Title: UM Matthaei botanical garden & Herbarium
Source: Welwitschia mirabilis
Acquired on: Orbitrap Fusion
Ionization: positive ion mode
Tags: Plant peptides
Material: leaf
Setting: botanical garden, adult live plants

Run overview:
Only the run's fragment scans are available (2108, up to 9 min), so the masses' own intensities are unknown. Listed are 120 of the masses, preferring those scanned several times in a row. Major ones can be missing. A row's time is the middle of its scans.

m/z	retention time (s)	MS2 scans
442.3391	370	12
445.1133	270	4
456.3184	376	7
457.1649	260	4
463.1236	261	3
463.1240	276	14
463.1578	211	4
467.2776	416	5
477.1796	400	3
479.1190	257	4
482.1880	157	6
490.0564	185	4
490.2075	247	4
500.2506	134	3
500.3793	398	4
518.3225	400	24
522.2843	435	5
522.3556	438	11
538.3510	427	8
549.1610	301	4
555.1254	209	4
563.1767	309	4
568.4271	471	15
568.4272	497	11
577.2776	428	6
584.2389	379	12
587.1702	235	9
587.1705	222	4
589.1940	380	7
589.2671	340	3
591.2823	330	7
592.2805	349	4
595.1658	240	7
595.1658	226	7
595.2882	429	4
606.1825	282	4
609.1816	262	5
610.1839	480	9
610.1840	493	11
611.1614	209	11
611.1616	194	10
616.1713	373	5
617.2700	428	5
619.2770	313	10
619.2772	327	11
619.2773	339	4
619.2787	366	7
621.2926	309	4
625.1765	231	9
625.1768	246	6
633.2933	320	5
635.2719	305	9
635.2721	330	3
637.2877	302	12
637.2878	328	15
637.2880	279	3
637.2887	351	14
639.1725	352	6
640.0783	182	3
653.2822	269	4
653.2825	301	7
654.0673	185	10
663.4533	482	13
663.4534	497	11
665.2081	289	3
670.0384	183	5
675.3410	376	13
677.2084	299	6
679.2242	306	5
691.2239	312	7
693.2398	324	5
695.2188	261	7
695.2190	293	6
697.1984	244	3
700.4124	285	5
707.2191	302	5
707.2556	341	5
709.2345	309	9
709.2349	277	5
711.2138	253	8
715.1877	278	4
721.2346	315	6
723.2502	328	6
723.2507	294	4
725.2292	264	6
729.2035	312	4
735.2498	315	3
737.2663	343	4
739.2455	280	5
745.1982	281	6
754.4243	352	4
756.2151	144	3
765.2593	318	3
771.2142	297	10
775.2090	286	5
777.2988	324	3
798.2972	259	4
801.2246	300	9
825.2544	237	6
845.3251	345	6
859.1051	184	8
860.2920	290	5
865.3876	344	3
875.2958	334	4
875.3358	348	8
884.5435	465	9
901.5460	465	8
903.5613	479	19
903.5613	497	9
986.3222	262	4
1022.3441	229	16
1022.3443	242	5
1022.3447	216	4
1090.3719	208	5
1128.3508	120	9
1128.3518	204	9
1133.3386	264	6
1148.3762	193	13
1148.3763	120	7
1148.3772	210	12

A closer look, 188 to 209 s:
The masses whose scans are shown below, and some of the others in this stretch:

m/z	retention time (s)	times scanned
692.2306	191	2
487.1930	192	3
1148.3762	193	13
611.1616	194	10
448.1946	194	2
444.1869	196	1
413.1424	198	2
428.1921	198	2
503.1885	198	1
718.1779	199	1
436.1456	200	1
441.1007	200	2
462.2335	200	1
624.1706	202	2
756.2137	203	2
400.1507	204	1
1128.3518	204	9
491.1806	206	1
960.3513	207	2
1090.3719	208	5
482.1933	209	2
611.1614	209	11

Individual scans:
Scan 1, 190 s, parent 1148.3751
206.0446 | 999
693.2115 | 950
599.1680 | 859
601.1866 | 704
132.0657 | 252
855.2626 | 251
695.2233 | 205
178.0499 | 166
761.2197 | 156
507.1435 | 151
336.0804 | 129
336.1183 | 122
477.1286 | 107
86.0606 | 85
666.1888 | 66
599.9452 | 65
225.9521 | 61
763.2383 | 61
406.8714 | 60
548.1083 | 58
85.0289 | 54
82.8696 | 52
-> Low-mass fragments fit 132.0657 C5H10NO3+, 86.0606 C4H8NO+, 85.0289 C4H5O2+.

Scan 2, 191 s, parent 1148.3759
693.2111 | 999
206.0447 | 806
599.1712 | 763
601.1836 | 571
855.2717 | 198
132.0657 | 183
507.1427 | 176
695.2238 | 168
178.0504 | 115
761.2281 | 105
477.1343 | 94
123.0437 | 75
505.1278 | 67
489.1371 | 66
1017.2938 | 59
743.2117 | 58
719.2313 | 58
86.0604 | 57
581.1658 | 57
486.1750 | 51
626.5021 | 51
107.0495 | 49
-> Low-mass fragments fit 132.0657 C5H10NO3+, 86.0604 C4H8NO+.

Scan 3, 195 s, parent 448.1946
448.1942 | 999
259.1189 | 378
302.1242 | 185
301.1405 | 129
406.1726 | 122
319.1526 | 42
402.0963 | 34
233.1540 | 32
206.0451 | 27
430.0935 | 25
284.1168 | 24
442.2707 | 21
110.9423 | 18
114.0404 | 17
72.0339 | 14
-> Ion C19H26N7O6+, likely [M+H]+ of C19H25N7O6; structure open. Estimated probability 0.94. Class: Carboxylic acids and derivatives.
Peak assignments:
448.1942 C19H26N7O6+ precursor
406.1726 C18H24N5O6+ (CH2N2 lost)
319.1526 C14H19N6O3+
302.1242 C14H16N5O3+
206.0451 C10H8NO4+
Chance of each structure for C19H25N7O6 [M+H]+:
NC1=NC2NCC(CNc3ccc(C(=O)NC(CCC(=O)O)C(=O)O)cc3)NC2C(=O)N1: 56%
other: 44%

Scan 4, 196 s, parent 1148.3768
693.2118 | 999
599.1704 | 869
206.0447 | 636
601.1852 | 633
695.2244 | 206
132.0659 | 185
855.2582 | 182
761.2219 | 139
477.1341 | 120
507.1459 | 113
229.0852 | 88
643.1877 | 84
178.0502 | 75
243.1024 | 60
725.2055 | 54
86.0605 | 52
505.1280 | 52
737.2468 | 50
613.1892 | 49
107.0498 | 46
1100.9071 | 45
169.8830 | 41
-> Low-mass fragments fit 132.0659 C5H10NO3+, 86.0605 C4H8NO+.

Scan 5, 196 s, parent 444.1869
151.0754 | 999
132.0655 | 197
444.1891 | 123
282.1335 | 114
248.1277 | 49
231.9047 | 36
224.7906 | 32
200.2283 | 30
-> Best ion formula, uncertain: C20H30NO10+. Another ion of the same compound would help confirm this. Estimated probability 0.68.
Peak assignments:
444.1891 C20H30NO10+ precursor
282.1335 C14H20NO5+
248.1277 C14H18NO3+
151.0754 C9H11O2+
132.0655 C5H10NO3+

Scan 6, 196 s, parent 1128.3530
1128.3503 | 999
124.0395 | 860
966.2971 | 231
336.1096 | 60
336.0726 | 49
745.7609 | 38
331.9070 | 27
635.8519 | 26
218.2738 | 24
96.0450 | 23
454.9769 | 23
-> Mass differences fit C6H10O5 to 966.2971. Low-mass fragments fit 124.0395 C6H6NO2+.

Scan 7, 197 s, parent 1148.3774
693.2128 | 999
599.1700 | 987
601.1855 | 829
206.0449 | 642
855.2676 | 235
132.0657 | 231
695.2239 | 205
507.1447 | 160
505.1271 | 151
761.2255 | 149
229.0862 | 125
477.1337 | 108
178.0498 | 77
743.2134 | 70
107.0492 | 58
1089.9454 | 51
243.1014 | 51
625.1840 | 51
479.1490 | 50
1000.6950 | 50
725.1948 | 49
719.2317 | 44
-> Low-mass fragments fit 132.0657 C5H10NO3+, 107.0492 C7H7O+.

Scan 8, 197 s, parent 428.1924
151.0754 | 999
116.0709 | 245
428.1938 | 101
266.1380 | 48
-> Tentative formulas, best first: C20H30NO9+ 0.90. Under C20H30NO9+: fragments: 266.1380 C14H20NO4+, 151.0754 C9H11O2+.

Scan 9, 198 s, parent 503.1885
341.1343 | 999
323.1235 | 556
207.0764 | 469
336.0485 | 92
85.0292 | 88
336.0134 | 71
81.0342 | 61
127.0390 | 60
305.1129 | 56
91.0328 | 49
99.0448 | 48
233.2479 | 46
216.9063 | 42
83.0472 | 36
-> Ion C21H31N2O12+, likely [M+H]+ of C21H30N2O12; structure open. Estimated probability 0.93.
Peak assignments:
341.1343 C15H21N2O7+
323.1235 C15H19N2O6+
305.1129 C15H17N2O5+
207.0764 C10H11N2O3+
127.0390 C6H7O3+
99.0448 C5H7O2+
85.0292 C4H5O2+
81.0342 C5H5O+

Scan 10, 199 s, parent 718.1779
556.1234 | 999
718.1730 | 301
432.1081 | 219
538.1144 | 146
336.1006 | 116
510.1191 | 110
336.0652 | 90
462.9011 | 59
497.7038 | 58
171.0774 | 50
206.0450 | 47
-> Best ion formula, uncertain: C36H32NO15+. Estimated probability 0.68.
Peak assignments:
718.1730 C36H32NO15+ precursor
556.1234 C30H22NO10+
538.1144 C30H20NO9+
510.1191 C29H20NO8+
432.1081 C24H18NO7+
336.1006 C23H14NO2+
206.0450 C10H8NO4+

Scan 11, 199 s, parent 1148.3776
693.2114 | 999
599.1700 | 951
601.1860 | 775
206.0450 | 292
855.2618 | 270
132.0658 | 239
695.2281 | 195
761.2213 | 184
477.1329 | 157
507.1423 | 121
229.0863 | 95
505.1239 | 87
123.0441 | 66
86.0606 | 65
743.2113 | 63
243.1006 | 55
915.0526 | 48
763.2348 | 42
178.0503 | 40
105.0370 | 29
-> Low-mass fragments fit 132.0658 C5H10NO3+, 86.0606 C4H8NO+.

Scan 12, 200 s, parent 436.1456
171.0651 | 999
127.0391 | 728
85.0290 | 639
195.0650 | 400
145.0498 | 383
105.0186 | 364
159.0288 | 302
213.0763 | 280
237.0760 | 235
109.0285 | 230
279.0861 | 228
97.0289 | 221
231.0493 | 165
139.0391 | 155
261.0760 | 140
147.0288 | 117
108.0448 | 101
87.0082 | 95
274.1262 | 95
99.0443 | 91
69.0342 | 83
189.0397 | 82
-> Composition C17H26NO12+; not identified further. Estimated probability 0.99. Class: Organooxygen compounds.
Peak assignments:
279.0861 C14H15O6+
261.0760 C14H13O5+
237.0760 C12H13O5+
231.0493 C9H11O7+
213.0763 C10H13O5+
195.0650 C10H11O4+
189.0397 C7H9O6+
171.0651 C8H11O4+
159.0288 C6H7O5+
147.0288 C5H7O5+
145.0498 C6H9O4+
139.0391 C7H7O3+
127.0391 C6H7O3+
109.0285 C6H5O2+
105.0186 C3H5O4+
99.0443 C5H7O2+
97.0289 C5H5O2+
87.0082 C3H3O3+
85.0290 C4H5O2+
69.0342 C4H5O+

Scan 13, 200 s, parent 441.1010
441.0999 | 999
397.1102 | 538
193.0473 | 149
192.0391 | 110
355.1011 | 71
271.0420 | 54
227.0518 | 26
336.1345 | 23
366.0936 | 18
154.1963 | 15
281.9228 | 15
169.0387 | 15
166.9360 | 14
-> Ion C17H22NaO12+, likely [M+Na]+ of C17H22O12; structure open. Estimated probability 0.99. Class: Organooxygen compounds.
Peak assignments:
441.0999 C17H22NaO12+ precursor
397.1102 C16H22NaO10+ (CO2 lost)
355.1011 C14H20NaO9+ (C3H2O3 lost)
271.0420 C9H12NaO8+
227.0518 C8H12NaO6+
193.0473 C8H10NaO4+
192.0391 C8H9NaO4+•
Chance of each structure for C17H22O12 [M+Na]+:
COc1cc(O)cc(OC)c1OC1OC(COC(=O)CC(=O)O)C(O)C(O)C1O (in silico): 13%
COc1cc(OC2OC(COC(=O)CC(=O)O)C(O)C(O)C2O)cc(OC)c1O (in silico): 11%
other: 76%

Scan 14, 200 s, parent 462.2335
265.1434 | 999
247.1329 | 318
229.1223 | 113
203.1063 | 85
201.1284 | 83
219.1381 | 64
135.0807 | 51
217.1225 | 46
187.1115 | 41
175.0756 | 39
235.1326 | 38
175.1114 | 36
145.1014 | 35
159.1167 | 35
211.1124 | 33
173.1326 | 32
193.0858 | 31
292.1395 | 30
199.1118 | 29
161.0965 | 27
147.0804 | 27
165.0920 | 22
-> Ion C21H36NO10+, likely [M+NH4]+ of C21H32O10; structure open. Estimated probability 0.94. Class: Prenol lipids.
Peak assignments:
265.1434 C15H21O4+
247.1329 C15H19O3+
229.1223 C15H17O2+
219.1381 C14H19O2+
217.1225 C14H17O2+
203.1063 C13H15O2+
201.1284 C14H17O+
187.1115 C13H15O+
135.0807 C9H11O+
Chance of each structure for C21H32O10 [M+NH4]+:
dihydrophaseic acid 4-O-glucoside, CC(C=CC1(O)C2(C)COC1(C)CC(OC1OC(CO)C(O)C(O)C1O)C2)=CC(=O)O: 34%
CC1C2(OC3OC(CO)C(O)C(O)C3O)CC34CC(=O)OC3(CC(O)C4C)C1(C)CO2: 11%
other: 55%

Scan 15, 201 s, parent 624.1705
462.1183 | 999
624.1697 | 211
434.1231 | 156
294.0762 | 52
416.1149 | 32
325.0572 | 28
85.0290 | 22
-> Best ion formula, uncertain: C29H31NNaO13+. Another ion of the same compound would help confirm this. Estimated probability 0.66.
Peak assignments:
624.1697 C29H31NNaO13+ precursor
294.0762 C17H12NO4+

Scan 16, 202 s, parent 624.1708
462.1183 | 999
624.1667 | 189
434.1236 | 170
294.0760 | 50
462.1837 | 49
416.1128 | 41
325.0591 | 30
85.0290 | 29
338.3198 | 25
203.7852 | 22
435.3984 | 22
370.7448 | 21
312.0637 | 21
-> Mass differences fit C6H10O5 to 462.1183. Tentative formulas, best first: C24H35NO16P+ 0.09.

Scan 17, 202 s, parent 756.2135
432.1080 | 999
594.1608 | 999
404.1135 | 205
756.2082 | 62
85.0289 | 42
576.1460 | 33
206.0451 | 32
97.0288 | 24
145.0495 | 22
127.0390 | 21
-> Best ion formula, uncertain: C36H38NO17+. Estimated probability 0.71.
Peak assignments:
756.2082 C36H38NO17+ precursor
594.1608 C30H28NO12+
432.1080 C24H18NO7+
404.1135 C23H18NO6+
85.0289 C4H5O2+

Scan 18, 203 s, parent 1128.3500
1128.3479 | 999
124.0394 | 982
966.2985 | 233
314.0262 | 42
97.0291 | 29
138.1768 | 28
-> Mass differences fit C6H10O5 to 966.2985. Low-mass fragments fit 124.0394 C6H6NO2+.

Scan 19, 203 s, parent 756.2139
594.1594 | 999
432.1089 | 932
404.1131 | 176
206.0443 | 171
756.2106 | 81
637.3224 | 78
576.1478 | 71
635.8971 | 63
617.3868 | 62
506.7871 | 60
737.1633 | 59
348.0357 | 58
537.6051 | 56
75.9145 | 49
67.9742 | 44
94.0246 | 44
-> Best ion formula, uncertain: C36H38NO17+. Estimated probability 0.71.
Peak assignments:
756.2106 C36H38NO17+ precursor
594.1594 C30H28NO12+
432.1089 C24H18NO7+
404.1131 C23H18NO6+
348.0357 C15H10NO9+
206.0443 C10H8NO4+

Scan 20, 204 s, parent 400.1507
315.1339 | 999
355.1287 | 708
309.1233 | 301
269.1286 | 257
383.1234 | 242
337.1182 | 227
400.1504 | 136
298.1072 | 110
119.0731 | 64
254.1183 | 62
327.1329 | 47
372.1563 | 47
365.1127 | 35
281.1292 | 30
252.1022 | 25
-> Ion C20H22N3O6+, likely [M+H]+ of C20H21N3O6; structure open. Estimated probability 0.94. Class: Carboxylic acids and derivatives.
Peak assignments:
400.1504 C20H22N3O6+ precursor
383.1234 C20H19N2O6+ (NH3 lost)
372.1563 C19H22N3O5+ (CO lost)
355.1287 C19H19N2O5+ (CH3NO lost)
337.1182 C19H17N2O4+ (CH5NO2 lost)
327.1329 C18H19N2O4+ (C2H3NO2 lost)
315.1339 C17H19N2O4+ (C3H3NO2 lost)
309.1233 C18H17N2O3+ (C2H5NO3 lost)
298.1072 C17H16NO4+
269.1286 C16H17N2O2+
254.1183 C16H16NO2+
Chance of each structure for C20H21N3O6 [M+H]+:
NC1Cc2ccc(O)c(c2)Oc2ccc(cc2)CC(C(=O)O)NC(=O)CNC1=O (in silico): 12%
other: 88%

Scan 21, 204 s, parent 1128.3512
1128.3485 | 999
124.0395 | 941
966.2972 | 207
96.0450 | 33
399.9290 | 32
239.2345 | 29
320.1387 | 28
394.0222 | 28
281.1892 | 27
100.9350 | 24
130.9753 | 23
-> Mass differences fit C6H10O5 to 966.2972. Low-mass fragments fit 124.0395 C6H6NO2+.

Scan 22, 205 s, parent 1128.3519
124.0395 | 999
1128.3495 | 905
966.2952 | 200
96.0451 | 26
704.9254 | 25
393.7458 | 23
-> Mass differences fit C6H10O5 to 966.2952. Low-mass fragments fit 124.0395 C6H6NO2+.

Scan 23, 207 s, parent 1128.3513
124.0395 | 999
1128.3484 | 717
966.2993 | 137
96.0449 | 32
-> Mass differences fit C6H10O5 to 966.2993. Low-mass fragments fit 124.0395 C6H6NO2+.

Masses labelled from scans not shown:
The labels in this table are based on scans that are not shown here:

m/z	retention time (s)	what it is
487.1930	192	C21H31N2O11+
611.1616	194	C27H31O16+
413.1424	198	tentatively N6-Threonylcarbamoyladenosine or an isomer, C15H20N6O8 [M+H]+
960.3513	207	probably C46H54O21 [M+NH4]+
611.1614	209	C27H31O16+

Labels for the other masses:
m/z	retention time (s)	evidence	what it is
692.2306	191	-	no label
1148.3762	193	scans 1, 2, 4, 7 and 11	no label
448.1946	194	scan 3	probably C19H25N7O6 [M+H]+
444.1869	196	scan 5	tentatively C20H30NO10+
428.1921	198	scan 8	no label
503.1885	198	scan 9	probably C21H30N2O12 [M+H]+
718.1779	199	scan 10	tentatively C36H32NO15+
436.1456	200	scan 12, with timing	probably [M+NH4]+ of the molecule that gives 441.1007 (C17H22O12)
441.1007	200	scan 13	probably C17H22O12 [M+Na]+
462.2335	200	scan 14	probably C21H32O10 [M+NH4]+
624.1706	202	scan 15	tentatively C29H31NNaO13+
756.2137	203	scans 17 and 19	tentatively C36H38NO17+
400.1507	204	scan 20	probably C20H21N3O6 [M+H]+
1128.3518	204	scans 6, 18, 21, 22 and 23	no label
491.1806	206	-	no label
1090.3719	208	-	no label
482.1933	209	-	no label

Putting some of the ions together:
- At 200 s, 2 masses probably come from one molecule, C17H22O12: 441.1007 [M+Na]+ and 436.1456 [M+NH4]+.